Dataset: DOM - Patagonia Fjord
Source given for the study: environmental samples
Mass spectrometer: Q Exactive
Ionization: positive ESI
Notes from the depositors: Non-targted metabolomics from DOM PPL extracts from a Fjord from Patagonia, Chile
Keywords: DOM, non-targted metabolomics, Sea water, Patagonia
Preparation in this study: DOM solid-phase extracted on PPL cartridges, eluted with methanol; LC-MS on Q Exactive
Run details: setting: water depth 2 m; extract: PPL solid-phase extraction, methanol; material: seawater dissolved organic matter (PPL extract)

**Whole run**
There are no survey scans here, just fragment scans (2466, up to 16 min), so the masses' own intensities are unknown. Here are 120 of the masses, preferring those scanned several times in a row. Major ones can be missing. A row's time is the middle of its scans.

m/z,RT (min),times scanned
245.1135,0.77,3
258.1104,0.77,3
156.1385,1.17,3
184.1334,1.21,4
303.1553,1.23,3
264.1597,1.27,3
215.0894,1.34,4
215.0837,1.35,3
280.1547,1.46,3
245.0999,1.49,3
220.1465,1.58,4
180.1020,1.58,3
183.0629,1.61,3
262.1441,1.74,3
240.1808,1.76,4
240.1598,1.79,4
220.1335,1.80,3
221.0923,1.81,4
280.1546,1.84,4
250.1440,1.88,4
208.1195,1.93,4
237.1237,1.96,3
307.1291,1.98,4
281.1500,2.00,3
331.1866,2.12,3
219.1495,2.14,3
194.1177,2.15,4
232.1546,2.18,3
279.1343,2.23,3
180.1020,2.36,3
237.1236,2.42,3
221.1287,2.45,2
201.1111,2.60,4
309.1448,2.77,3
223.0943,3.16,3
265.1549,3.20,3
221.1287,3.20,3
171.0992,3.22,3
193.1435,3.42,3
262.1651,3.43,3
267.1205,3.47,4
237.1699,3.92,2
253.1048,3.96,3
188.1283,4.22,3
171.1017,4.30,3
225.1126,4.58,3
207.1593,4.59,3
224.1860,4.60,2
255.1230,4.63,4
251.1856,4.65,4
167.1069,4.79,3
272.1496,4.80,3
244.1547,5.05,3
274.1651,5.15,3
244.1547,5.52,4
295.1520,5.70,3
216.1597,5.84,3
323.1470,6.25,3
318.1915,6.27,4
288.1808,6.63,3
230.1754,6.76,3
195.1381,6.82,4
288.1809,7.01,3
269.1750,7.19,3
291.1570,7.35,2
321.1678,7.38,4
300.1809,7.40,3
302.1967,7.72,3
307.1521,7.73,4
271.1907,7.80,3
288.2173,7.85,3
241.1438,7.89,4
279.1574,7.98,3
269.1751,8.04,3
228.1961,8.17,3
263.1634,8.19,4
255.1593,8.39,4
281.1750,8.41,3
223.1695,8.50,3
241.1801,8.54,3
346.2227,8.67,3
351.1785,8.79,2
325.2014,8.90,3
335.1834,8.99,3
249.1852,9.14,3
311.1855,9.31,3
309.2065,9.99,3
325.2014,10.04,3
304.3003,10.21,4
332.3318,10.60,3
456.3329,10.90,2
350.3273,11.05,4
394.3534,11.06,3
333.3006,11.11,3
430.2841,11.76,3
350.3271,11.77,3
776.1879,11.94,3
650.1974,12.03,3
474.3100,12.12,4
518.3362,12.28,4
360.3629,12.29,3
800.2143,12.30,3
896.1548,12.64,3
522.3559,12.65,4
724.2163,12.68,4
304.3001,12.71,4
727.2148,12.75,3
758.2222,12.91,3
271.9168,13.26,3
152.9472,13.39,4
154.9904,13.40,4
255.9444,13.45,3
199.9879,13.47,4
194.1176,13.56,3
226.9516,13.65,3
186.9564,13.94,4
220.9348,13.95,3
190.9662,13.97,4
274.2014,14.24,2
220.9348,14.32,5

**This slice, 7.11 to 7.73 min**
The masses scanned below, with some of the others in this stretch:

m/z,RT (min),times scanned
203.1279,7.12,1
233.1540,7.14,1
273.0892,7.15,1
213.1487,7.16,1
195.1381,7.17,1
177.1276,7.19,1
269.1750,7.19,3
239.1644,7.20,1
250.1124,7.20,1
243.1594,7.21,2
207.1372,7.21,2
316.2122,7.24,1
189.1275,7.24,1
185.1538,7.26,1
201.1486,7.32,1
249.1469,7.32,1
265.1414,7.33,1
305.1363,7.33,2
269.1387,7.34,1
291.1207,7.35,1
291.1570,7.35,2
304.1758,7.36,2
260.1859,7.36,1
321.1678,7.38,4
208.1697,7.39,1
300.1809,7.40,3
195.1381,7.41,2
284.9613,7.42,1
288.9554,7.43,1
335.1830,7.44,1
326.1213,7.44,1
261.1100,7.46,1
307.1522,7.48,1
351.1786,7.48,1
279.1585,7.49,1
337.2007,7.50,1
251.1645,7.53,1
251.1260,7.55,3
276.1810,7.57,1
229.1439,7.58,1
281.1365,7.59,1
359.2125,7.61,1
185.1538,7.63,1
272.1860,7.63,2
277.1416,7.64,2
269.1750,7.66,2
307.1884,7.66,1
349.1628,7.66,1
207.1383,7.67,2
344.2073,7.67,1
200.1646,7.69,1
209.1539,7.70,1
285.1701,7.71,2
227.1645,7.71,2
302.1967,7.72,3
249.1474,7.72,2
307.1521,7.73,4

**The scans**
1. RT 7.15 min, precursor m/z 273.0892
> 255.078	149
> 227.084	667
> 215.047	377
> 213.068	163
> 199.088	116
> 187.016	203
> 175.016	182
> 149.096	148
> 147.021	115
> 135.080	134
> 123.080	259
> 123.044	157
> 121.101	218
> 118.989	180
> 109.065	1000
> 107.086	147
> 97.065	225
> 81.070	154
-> Best ion formula, uncertain: C13H18ClO4+. (p = 0.72).
Peaks: m/z 81.070 C6H9+ (loss of C7H9ClO4) | m/z 97.065 C6H9O+ (loss of C7H9ClO3) | m/z 107.086 C8H11+ (loss of C5H7ClO4) | m/z 109.065 C7H9O+ (loss of C6H9ClO3) | m/z 118.989 C4H4ClO2+ (loss of C9H14O2) | m/z 123.044 C7H7O2+ (loss of C6H11ClO2) | m/z 135.080 C9H11O+ (loss of C4H7ClO3) | m/z 147.021 C6H8ClO2+ (loss of C7H10O2) | m/z 149.096 C10H13O+ (loss of C3H5ClO3) | m/z 175.016 C7H8ClO3+ (loss of C6H10O) | m/z 187.016 C8H8ClO3+ (loss of C5H10O) | m/z 199.088 C11H16ClO+ (loss of C2H2O3) | m/z 213.068 C11H14ClO2+ (loss of C2H4O2) | m/z 215.047 C10H12ClO3+ (loss of C3H6O) | m/z 227.084 C12H16ClO2+ (loss of CH2O2) | m/z 255.078 C13H16ClO3+ (loss of H2O)

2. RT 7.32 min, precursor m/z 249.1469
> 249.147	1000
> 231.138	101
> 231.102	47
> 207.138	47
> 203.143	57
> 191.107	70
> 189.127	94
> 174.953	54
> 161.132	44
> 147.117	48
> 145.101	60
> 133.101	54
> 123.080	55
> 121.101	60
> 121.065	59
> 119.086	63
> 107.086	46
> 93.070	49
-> Small ions: 161.132 C12H17+, 147.117 C11H15+, 145.101 C11H13+, 133.101 C10H13+, 121.065 C8H9O+, 119.086 C9H11+, 107.086 C8H11+, 93.070 C7H9+. No confident formula. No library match.

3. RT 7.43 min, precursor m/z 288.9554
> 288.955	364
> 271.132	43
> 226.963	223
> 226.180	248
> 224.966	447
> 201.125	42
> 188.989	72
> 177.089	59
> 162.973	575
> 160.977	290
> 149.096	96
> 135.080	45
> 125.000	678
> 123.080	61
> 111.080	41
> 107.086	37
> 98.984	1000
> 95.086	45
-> No confident formula. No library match.

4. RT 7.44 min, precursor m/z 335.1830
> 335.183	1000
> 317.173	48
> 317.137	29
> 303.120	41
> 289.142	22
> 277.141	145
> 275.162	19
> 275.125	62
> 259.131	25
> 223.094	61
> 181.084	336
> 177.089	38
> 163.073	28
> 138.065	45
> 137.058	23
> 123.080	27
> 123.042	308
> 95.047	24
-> Ion C17H28NaO5+, likely [M+Na]+ of C17H28O5; structure open. A better scan would help confirm this. (p = 0.83).
Peaks: m/z 95.047 C4H8NaO+ | m/z 123.042 C5H8NaO2+ | m/z 137.058 C6H10NaO2+ (loss of C11H18O3) | m/z 163.073 C8H12NaO2+ (loss of C9H16O3) | m/z 177.089 C9H14NaO2+ (loss of C8H14O3) | m/z 181.084 C8H14NaO3+ (loss of C9H14O2) | m/z 223.094 C10H16NaO4+ (loss of C7H12O) | m/z 259.131 C14H20NaO3+ (loss of C3H8O2) | m/z 275.125 C14H20NaO4+ (loss of C3H8O) | m/z 275.162 C15H24NaO3+ (loss of C2H4O2) | m/z 277.141 C14H22NaO4+ (loss of C3H6O) | m/z 289.142 C15H22NaO4+ (loss of C2H6O) | m/z 317.173 C17H26NaO4+ (loss of H2O) | m/z 335.183 C17H28NaO5+ (precursor)
Ranked candidates for C17H28O5 [M+Na]+: Arteether, CCOC1OC2OC3(C)CCC4C(C)CCC(C1C)C24OO3 13% | CC(=O)CC1CC(C)CC2(CC(C)CC(C(O)C(C)=O)O2)O1 4% | CC=C(C)C1OC(=O)CC(O)CCC(C)(O)C(O)C=CC1C 4% | Neomethynolide, CC1CC(C)C(O)C(C)C(=O)OC(C(C)O)C(C)C=CC1=O 4% | Methynolide, CCC1OC(=O)C(C)C(O)C(C)CC(C)C(=O)C=CC1(C)O 3% | something else 72%

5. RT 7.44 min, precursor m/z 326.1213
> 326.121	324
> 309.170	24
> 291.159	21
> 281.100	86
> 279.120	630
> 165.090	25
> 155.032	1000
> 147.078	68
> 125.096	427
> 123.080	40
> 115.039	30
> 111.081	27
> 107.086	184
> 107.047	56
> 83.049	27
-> Ion C13H21NNaO7+, likely [M+Na]+ of C13H21NO7; structure open. (p = 0.84).
Peaks: m/z 107.047 C5H8NaO+ | m/z 107.086 C8H11+ | m/z 125.096 C8H13O+ | m/z 147.078 C8H12NaO+ (loss of C5H9NO6) | m/z 155.032 C5H8NaO4+ (loss of C8H13NO3) | m/z 281.100 C12H18NaO6+ (loss of CH3NO) | m/z 326.121 C13H21NNaO7+ (precursor)

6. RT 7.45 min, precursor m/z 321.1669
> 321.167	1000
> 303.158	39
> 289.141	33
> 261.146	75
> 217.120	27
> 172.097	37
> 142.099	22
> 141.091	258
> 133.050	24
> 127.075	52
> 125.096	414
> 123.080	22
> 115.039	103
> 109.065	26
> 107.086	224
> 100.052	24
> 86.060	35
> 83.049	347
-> Best ion formula, uncertain: C13H25N2O7+. This ion alone may not settle the call. (p = 0.71).
Peaks: m/z 83.049 C5H7O+ | m/z 86.060 C4H8NO+ | m/z 107.086 C8H11+ | m/z 109.065 C7H9O+ | m/z 115.039 C5H7O3+ | m/z 125.096 C8H13O+ (loss of C5H12N2O6) | m/z 127.075 C7H11O2+ (loss of C6H14N2O5) | m/z 133.050 C5H9O4+ (loss of C8H16N2O3) | m/z 141.091 C8H13O2+ (loss of C5H12N2O5) | m/z 172.097 C8H14NO3+ (loss of C5H11NO4) | m/z 321.167 C13H25N2O7+ (precursor)

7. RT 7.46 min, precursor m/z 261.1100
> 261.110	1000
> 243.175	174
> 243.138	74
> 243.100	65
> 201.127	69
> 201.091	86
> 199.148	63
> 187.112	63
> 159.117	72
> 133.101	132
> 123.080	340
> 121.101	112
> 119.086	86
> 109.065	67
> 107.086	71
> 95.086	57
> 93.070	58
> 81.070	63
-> Ion C13H18NaO4+, likely [M+Na]+ of C13H18O4; structure open. A better scan would help confirm this. (p = 0.82).
Peaks: m/z 81.070 C6H9+ (loss of C7H9NaO4) | m/z 93.070 C7H9+ (loss of C6H9NaO4) | m/z 95.086 C7H11+ (loss of C6H7NaO4) | m/z 107.086 C8H11+ (loss of C5H7NaO4) | m/z 109.065 C7H9O+ (loss of C6H9NaO3) | m/z 119.086 C9H11+ (loss of C4H7NaO4) | m/z 133.101 C10H13+ (loss of C3H5NaO4) | m/z 159.117 C12H15+ (loss of CH3NaO4) | m/z 187.112 C13H15O+ | m/z 201.091 C13H13O2+ | m/z 261.110 C13H18NaO4+ (precursor)

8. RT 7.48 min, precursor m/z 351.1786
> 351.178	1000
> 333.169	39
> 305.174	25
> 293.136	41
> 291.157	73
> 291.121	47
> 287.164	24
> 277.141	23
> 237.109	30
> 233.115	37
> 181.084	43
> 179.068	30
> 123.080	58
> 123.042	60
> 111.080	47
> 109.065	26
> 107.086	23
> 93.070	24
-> Best ion formula, uncertain: C17H28NaO6+. (p = 0.75).
Peaks: m/z 93.070 C7H9+ | m/z 107.086 C8H11+ | m/z 109.065 C7H9O+ | m/z 111.080 C7H11O+ | m/z 123.042 C5H8NaO2+ | m/z 179.068 C8H12NaO3+ (loss of C9H16O3) | m/z 181.084 C8H14NaO3+ (loss of C9H14O3) | m/z 233.115 C12H18NaO3+ (loss of C5H10O3) | m/z 237.109 C11H18NaO4+ (loss of C6H10O2) | m/z 277.141 C14H22NaO4+ (loss of C3H6O2) | m/z 291.121 C14H20NaO5+ (loss of C3H8O) | m/z 291.157 C15H24NaO4+ (loss of C2H4O2) | m/z 293.136 C14H22NaO5+ (loss of C3H6O) | m/z 351.178 C17H28NaO6+ (precursor)

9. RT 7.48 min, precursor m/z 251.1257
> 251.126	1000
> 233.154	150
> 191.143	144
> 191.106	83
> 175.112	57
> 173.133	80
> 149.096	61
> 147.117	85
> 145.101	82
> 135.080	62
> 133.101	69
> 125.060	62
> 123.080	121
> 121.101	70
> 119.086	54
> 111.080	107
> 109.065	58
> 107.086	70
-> Ion C12H20NaO4+, likely [M+Na]+ of C12H20O4; structure open. (p = 0.86).
Peaks: m/z 107.086 C8H11+ (loss of C4H9NaO4) | m/z 109.065 C7H9O+ (loss of C5H11NaO3) | m/z 111.080 C7H11O+ (loss of C5H9NaO3) | m/z 119.086 C9H11+ | m/z 125.060 C7H9O2+ (loss of C5H11NaO2) | m/z 133.101 C10H13+ | m/z 135.080 C9H11O+ | m/z 145.101 C11H13+ | m/z 147.117 C11H15+ | m/z 149.096 C10H13O+ | m/z 175.112 C12H15O+ | m/z 191.106 C12H15O2+ | m/z 251.126 C12H20NaO4+ (precursor)

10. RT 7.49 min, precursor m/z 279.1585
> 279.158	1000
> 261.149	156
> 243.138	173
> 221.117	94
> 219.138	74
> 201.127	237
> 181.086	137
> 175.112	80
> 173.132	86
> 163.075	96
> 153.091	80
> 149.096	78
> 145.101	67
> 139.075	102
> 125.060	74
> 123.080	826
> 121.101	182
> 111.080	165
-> Best ion formula, uncertain: C16H23O4+. A better scan would help confirm this. (p = 0.74).
Peaks: m/z 111.080 C7H11O+ (loss of C9H12O3) | m/z 125.060 C7H9O2+ (loss of C9H14O2) | m/z 139.075 C8H11O2+ (loss of C8H12O2) | m/z 145.101 C11H13+ (loss of C5H10O4) | m/z 149.096 C10H13O+ (loss of C6H10O3) | m/z 153.091 C9H13O2+ (loss of C7H10O2) | m/z 163.075 C10H11O2+ (loss of C6H12O2) | m/z 173.132 C13H17+ (loss of C3H6O4) | m/z 175.112 C12H15O+ (loss of C4H8O3) | m/z 181.086 C10H13O3+ (loss of C6H10O) | m/z 201.127 C14H17O+ (loss of C2H6O3) | m/z 219.138 C14H19O2+ (loss of C2H4O2) | m/z 221.117 C13H17O3+ (loss of C3H6O) | m/z 243.138 C16H19O2+ (loss of 2 H2O) | m/z 261.149 C16H21O3+ (loss of H2O) | m/z 279.158 C16H23O4+ (precursor)

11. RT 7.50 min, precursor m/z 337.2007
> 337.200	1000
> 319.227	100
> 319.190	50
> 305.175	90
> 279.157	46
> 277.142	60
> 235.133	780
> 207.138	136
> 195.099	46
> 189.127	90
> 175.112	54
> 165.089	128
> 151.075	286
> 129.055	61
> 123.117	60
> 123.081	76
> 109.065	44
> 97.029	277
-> Ion C19H29O5+, likely [M+H]+ of C19H28O5; structure open. (p = 0.81).
Peaks: m/z 97.029 C5H5O2+ | m/z 109.065 C7H9O+ | m/z 123.117 C9H15+ | m/z 129.055 C6H9O3+ | m/z 151.075 C9H11O2+ (loss of C10H18O3) | m/z 175.112 C12H15O+ (loss of C7H14O4) | m/z 189.127 C13H17O+ (loss of C6H12O4) | m/z 207.138 C13H19O2+ (loss of C6H10O3) | m/z 235.133 C14H19O3+ (loss of C5H10O2) | m/z 305.175 C18H25O4+ (loss of CH4O) | m/z 319.190 C19H27O4+ (loss of H2O) | m/z 337.200 C19H29O5+ (precursor)

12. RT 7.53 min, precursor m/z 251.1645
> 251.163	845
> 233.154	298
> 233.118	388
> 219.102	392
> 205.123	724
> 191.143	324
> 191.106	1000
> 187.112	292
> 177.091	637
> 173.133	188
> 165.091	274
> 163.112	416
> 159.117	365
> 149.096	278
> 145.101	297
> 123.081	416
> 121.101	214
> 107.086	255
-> The ion is C15H23O3+. (p = 1.00).
Peaks: m/z 107.086 C8H11+ (loss of C7H12O3) | m/z 145.101 C11H13+ (loss of C4H10O3) | m/z 149.096 C10H13O+ (loss of C5H10O2) | m/z 159.117 C12H15+ (loss of C3H8O3) | m/z 163.112 C11H15O+ (loss of C4H8O2) | m/z 165.091 C10H13O2+ (loss of C5H10O) | m/z 173.133 C13H17+ (loss of C2H6O3) | m/z 177.091 C11H13O2+ (loss of C4H10O) | m/z 187.112 C13H15O+ | m/z 191.143 C13H19O+ (loss of C2H4O2) | m/z 205.123 C13H17O2+ (loss of C2H6O) | m/z 233.154 C15H21O2+ (loss of H2O) | m/z 251.163 C15H23O3+ (precursor)

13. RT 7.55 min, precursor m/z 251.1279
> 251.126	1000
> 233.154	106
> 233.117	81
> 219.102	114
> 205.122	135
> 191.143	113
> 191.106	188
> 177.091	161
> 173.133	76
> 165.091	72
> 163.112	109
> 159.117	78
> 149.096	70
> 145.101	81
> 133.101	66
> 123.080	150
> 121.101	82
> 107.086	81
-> Mass differences fit H2O to 233.117, CH4O to 219.102, CH2O2 to 205.122, C2H4O2 to 191.106. Small ions: 173.133 C13H17+, 165.091 C10H13O2+, 163.112 C11H15O+, 159.117 C12H15+, 149.096 C10H13O+, 145.101 C11H13+, 133.101 C10H13+, 107.086 C8H11+. No confident formula. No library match.

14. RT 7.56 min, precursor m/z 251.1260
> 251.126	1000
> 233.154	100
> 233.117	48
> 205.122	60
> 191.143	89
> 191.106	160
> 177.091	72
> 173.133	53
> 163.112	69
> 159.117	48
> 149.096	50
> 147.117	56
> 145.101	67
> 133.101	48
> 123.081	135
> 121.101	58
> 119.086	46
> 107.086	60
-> Ion C12H20NaO4+, likely [M+Na]+ of C12H20O4; structure open. (p = 0.89).
Peaks: m/z 107.086 C8H11+ (loss of C4H9NaO4) | m/z 119.086 C9H11+ | m/z 133.101 C10H13+ | m/z 145.101 C11H13+ | m/z 147.117 C11H15+ | m/z 149.096 C10H13O+ | m/z 159.117 C12H15+ | m/z 163.112 C11H15O+ | m/z 177.091 C11H13O2+ | m/z 251.126 C12H20NaO4+ (precursor)

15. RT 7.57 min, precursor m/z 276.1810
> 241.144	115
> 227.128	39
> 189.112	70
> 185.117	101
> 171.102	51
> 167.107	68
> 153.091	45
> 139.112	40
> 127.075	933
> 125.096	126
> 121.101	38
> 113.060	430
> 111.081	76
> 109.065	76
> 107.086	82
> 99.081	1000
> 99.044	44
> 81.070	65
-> Ion C13H26NO5+, likely [M+NH4]+ of C13H22O5; structure open. (p = 0.86).
Peaks: m/z 81.070 C6H9+ (loss of C7H17NO5) | m/z 99.044 C5H7O2+ (loss of C8H19NO3) | m/z 99.081 C6H11O+ (loss of C7H15NO4) | m/z 107.086 C8H11+ | m/z 109.065 C7H9O+ | m/z 111.081 C7H11O+ (loss of C6H15NO4) | m/z 113.060 C6H9O2+ (loss of C7H17NO3) | m/z 125.096 C8H13O+ (loss of C5H13NO4) | m/z 127.075 C7H11O2+ (loss of C6H15NO3) | m/z 167.107 C10H15O2+ | m/z 171.102 C9H15O3+ (loss of C4H11NO2) | m/z 185.117 C10H17O3+ (loss of C3H9NO2) | m/z 189.112 C9H17O4+ (loss of C4H9NO) | m/z 241.144 C13H21O4+ (loss of H2O + NH3)

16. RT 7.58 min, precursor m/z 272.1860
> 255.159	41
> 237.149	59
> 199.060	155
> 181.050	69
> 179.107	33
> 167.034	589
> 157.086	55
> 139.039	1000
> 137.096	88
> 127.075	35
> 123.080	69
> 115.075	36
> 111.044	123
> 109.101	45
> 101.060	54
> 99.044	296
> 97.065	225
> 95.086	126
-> Best ion formula, uncertain: C14H26NO4+. (p = 0.88).
Peaks: m/z 95.086 C7H11+ (loss of C7H15NO4) | m/z 97.065 C6H9O+ (loss of C8H17NO3) | m/z 99.044 C5H7O2+ (loss of C9H19NO2) | m/z 101.060 C5H9O2+ (loss of C9H17NO2) | m/z 109.101 C8H13+ (loss of C6H13NO4) | m/z 111.044 C6H7O2+ (loss of C8H19NO2) | m/z 137.096 C9H13O+ (loss of C5H13NO3) | m/z 139.039 C7H7O3+ | m/z 157.086 C8H13O3+ (loss of C6H13NO) | m/z 237.149 C14H21O3+ (loss of H2O + NH3) | m/z 255.159 C14H23O4+ (loss of NH3)

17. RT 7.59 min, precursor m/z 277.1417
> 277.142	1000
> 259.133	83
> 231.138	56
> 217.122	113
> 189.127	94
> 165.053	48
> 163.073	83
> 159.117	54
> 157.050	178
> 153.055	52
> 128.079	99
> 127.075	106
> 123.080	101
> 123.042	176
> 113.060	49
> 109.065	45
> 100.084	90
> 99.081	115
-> Ion C14H22NaO4+, likely [M+Na]+ of C14H22O4; structure open. A better scan would help confirm this. (p = 0.72).
Peaks: m/z 99.081 C6H11O+ (loss of C8H11NaO3) | m/z 109.065 C7H9O+ (loss of C7H13NaO3) | m/z 113.060 C6H9O2+ (loss of C8H13NaO2) | m/z 123.042 C5H8NaO2+ (loss of C9H14O2) | m/z 127.075 C7H11O2+ (loss of C7H11NaO2) | m/z 153.055 C8H9O3+ (loss of C6H13NaO) | m/z 157.050 C7H9O4+ (loss of C7H13Na) | m/z 159.117 C12H15+ | m/z 163.073 C8H12NaO2+ (loss of C6H10O2) | m/z 165.053 C7H10NaO3+ (loss of C7H12O) | m/z 189.127 C13H17O+ | m/z 217.122 C14H17O2+ | m/z 277.142 C14H22NaO4+ (precursor)

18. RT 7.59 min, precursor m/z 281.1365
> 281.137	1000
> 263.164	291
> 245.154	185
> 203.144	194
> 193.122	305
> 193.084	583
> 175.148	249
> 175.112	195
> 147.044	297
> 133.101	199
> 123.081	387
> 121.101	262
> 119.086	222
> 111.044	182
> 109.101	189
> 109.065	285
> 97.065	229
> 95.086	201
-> Comes out with scan 15, and the two masses fit one molecule, C13H22O5, as [M+NH4]+ there and [M+Na]+ here. The ion is then C13H22NaO5+.
Peaks: m/z 95.086 C7H11+ (loss of C6H11NaO5) | m/z 97.065 C6H9O+ (loss of C7H13NaO4) | m/z 109.065 C7H9O+ (loss of C6H13NaO4) | m/z 109.101 C8H13+ (loss of C5H9NaO5) | m/z 111.044 C6H7O2+ (loss of C7H15NaO3) | m/z 119.086 C9H11+ | m/z 133.101 C10H13+ | m/z 147.044 C9H7O2+ | m/z 175.112 C12H15O+ | m/z 193.084 C9H14NaO3+ (loss of C4H8O2) | m/z 193.122 C12H17O2+ | m/z 281.137 C13H22NaO5+ (precursor)

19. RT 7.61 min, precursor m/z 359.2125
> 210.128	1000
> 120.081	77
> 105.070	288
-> Ion C24H27N2O+, likely [M+H]+ of C24H26N2O; structure open. (p = 1.00). Class: Carboxylic acids and derivatives.
Peaks: m/z 105.070 C8H9+ | m/z 120.081 C8H10N+ | m/z 210.128 C15H16N+ (loss of C9H11NO)

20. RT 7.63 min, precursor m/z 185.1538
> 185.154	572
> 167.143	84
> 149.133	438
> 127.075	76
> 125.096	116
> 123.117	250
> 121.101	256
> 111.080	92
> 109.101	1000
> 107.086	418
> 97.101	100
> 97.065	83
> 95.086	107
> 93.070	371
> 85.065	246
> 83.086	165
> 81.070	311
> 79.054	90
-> Ion C11H21O2+, likely [M+H]+ of C11H20O2; structure open. (p = 0.89).
Peaks: m/z 79.054 C6H7+ | m/z 81.070 C6H9+ (loss of C5H12O2) | m/z 83.086 C6H11+ (loss of C5H10O2) | m/z 85.065 C5H9O+ (loss of C6H12O) | m/z 93.070 C7H9+ | m/z 95.086 C7H11+ (loss of C4H10O2) | m/z 97.065 C6H9O+ (loss of C5H12O) | m/z 97.101 C7H13+ (loss of C4H8O2) | m/z 107.086 C8H11+ | m/z 109.101 C8H13+ (loss of C3H8O2) | m/z 111.080 C7H11O+ (loss of C4H10O) | m/z 123.117 C9H15+ (loss of C2H6O2) | m/z 125.096 C8H13O+ (loss of C3H8O) | m/z 127.075 C7H11O2+ (loss of C4H10) | m/z 149.133 C11H17+ (loss of 2 H2O) | m/z 167.143 C11H19O+ (loss of H2O) | m/z 185.154 C11H21O2+ (precursor)

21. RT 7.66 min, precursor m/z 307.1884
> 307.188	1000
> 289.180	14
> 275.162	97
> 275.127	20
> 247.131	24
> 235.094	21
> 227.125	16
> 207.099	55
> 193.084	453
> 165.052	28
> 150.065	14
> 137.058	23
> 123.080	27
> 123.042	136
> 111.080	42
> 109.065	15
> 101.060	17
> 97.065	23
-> Ion C16H28NaO4+, likely [M+Na]+ of C16H28O4; structure open. This ion alone may not settle the call. (p = 0.81).
Peaks: m/z 97.065 C6H9O+ | m/z 111.080 C7H11O+ (loss of C9H17NaO3) | m/z 123.042 C5H8NaO2+ (loss of C11H20O2) | m/z 137.058 C6H10NaO2+ (loss of C10H18O2) | m/z 165.052 C7H10NaO3+ (loss of C9H18O) | m/z 193.084 C9H14NaO3+ (loss of C7H14O) | m/z 207.099 C10H16NaO3+ (loss of C6H12O) | m/z 235.094 C11H16NaO4+ (loss of C5H12) | m/z 247.131 C13H20NaO3+ (loss of C3H8O) | m/z 275.162 C15H24NaO3+ (loss of CH4O) | m/z 307.188 C16H28NaO4+ (precursor)

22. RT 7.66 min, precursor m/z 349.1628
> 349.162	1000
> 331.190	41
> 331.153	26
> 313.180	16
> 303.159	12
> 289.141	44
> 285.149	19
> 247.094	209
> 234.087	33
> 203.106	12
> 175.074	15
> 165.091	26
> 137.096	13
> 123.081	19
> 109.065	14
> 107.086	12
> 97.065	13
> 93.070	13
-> The ion is C17H26NaO6+. (p = 0.90).
Peaks: m/z 93.070 C7H9+ | m/z 97.065 C6H9O+ | m/z 107.086 C8H11+ | m/z 109.065 C7H9O+ | m/z 137.096 C9H13O+ | m/z 165.091 C10H13O2+ (loss of C7H13NaO4) | m/z 175.074 C9H12NaO2+ (loss of C8H14O4) | m/z 234.087 C11H15NaO4+• | m/z 247.094 C12H16NaO4+ (loss of C5H10O2) | m/z 289.141 C15H22NaO4+ (loss of C2H4O2) | m/z 349.162 C17H26NaO6+ (precursor)

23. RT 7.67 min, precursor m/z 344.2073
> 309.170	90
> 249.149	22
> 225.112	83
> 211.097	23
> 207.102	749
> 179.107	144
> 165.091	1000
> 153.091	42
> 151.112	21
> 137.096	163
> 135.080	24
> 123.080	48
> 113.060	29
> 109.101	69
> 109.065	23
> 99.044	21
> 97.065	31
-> Tentatively CC(=O)OC1C=C(CO)C(=O)C(OC(=O)CC(C)C)C1C(C)C or a related isomer (C17H26O6, [M+NH4]+). (p = 0.55). Class: Prenol lipids.
Peaks: m/z 109.101 C8H13+ | m/z 137.096 C9H13O+ | m/z 153.091 C9H13O2+ (loss of C8H17NO4) | m/z 165.091 C10H13O2+ (loss of C7H17NO4) | m/z 179.107 C11H15O2+ (loss of C6H15NO4) | m/z 225.112 C12H17O4+ (loss of C5H13NO2) | m/z 309.170 C17H25O5+ (loss of H2O + NH3)
Ranked candidates for C17H26O6 [M+NH4]+: CC(=O)OC1C=C(CO)C(=O)C(OC(=O)CC(C)C)C1C(C)C 15% | CCC(C)C(=O)OC1C=C(CO)C(=O)C(OC(C)=O)C1C(C)C 6% | something else 79%

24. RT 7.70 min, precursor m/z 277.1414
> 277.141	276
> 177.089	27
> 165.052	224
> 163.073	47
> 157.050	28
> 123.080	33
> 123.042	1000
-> Ion C14H22NaO4+, likely [M+Na]+ of C14H22O4; structure open. (p = 0.70).
Peaks: m/z 123.042 C5H8NaO2+ (loss of C9H14O2) | m/z 163.073 C8H12NaO2+ (loss of C6H10O2) | m/z 165.052 C7H10NaO3+ (loss of C7H12O) | m/z 277.141 C14H22NaO4+ (precursor)

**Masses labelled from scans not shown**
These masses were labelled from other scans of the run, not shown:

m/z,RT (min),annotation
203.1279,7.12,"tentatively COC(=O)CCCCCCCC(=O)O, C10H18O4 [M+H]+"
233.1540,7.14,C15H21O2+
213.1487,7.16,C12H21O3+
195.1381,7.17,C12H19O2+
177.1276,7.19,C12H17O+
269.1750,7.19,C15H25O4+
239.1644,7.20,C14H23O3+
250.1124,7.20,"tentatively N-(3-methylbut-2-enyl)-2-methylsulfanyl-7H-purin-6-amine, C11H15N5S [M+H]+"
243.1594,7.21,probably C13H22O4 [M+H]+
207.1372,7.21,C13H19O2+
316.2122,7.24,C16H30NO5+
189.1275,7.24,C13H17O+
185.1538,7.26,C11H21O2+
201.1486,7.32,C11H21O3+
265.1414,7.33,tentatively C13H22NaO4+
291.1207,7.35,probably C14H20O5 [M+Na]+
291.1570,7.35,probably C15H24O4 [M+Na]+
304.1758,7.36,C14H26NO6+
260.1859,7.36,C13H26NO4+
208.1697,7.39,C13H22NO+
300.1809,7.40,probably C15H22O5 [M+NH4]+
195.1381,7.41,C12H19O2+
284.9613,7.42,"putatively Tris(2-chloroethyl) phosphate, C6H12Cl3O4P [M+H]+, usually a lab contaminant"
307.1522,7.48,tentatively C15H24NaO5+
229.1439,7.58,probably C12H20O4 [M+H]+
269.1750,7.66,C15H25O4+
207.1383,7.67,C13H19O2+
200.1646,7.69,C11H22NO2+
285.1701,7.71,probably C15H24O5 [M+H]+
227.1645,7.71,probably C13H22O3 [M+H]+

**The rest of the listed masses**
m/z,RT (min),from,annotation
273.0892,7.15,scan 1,tentatively C13H18ClO4+
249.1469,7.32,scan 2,unknown
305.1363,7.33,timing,probably [M+Na]+ of the molecule that gives 300.1809 (C15H22O5)
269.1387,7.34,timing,probably [M+H]+ of the molecule that gives 291.1207 (C14H20O5)
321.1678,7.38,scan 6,tentatively C13H25N2O7+
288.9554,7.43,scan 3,unknown
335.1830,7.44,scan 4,probably C17H28O5 [M+Na]+
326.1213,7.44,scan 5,probably C13H21NO7 [M+Na]+
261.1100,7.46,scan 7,probably C13H18O4 [M+Na]+
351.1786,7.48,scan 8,tentatively C17H28NaO6+
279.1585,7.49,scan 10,tentatively C16H23O4+
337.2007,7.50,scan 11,probably C19H28O5 [M+H]+
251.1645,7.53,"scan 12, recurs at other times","C15H23O3+ (perhaps background, or a peak's tail)"
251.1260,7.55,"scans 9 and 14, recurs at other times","probably C12H20O4 [M+Na]+ (perhaps background, or a peak's tail)"
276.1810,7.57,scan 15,probably C13H22O5 [M+NH4]+
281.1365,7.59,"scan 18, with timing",probably [M+Na]+ of the molecule that gives 276.1810 (C13H22O5)
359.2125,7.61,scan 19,probably C24H26N2O [M+H]+
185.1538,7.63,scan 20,probably C11H20O2 [M+H]+
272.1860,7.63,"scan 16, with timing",probably [M+NH4]+ of the molecule that gives 277.1416 (C14H22O4)
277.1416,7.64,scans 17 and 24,probably C14H22O4 [M+Na]+
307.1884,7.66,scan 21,probably C16H28O4 [M+Na]+
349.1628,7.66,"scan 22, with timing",probably [M+Na]+ of the molecule that gives 344.2073 (tentatively CC(=O)OC1C=C(CO)C(=O)C(OC(=O)CC(C)C)C1C(C)C or an isomer)
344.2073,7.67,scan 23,"tentatively CC(=O)OC1C=C(CO)C(=O)C(OC(=O)CC(C)C)C1C(C)C or an isomer, C17H26O6 [M+NH4]+"
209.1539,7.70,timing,probably [M+H-H2O]+ of the molecule that gives 227.1645 (C13H22O3)
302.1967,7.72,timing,probably [M+NH4]+ of the molecule that gives 285.1701 (C15H24O5)
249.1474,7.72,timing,probably [M+Na]+ of the molecule that gives 227.1645 (C13H22O3)
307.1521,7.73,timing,probably [M+Na]+ of the molecule that gives 285.1701 (C15H24O5)

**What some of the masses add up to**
- At 7.35 min, 2 masses probably come from one molecule, C14H20O5: 291.1207 [M+Na]+ and 269.1387 [M+H]+.
- At 7.40 min, 2 masses probably come from one molecule, C15H22O5: 300.1809 [M+NH4]+ and 305.1363 [M+Na]+.
- At 7.57 min, 2 masses probably come from one molecule, C13H22O5: 276.1810 [M+NH4]+ and 281.1365 [M+Na]+.
- At 7.64 min, 2 masses probably come from one molecule, C14H22O4: 277.1416 [M+Na]+ and 272.1860 [M+NH4]+.
- At 7.67 min, 2 masses probably come from one molecule, tentatively CC(=O)OC1C=C(CO)C(=O)C(OC(=O)CC(C)C)C1C(C)C or an isomer (C17H26O6): 344.2073 [M+NH4]+ and 349.1628 [M+Na]+.
- At 7.71 min, 3 masses probably come from one molecule, C15H24O5: 285.1701 [M+H]+, 307.1521 [M+Na]+ and 302.1967 [M+NH4]+.
- At 7.71 min, 3 masses probably come from one molecule, C13H22O3: 227.1645 [M+H]+, 249.1474 [M+Na]+ and 209.1539 [M+H-H2O]+.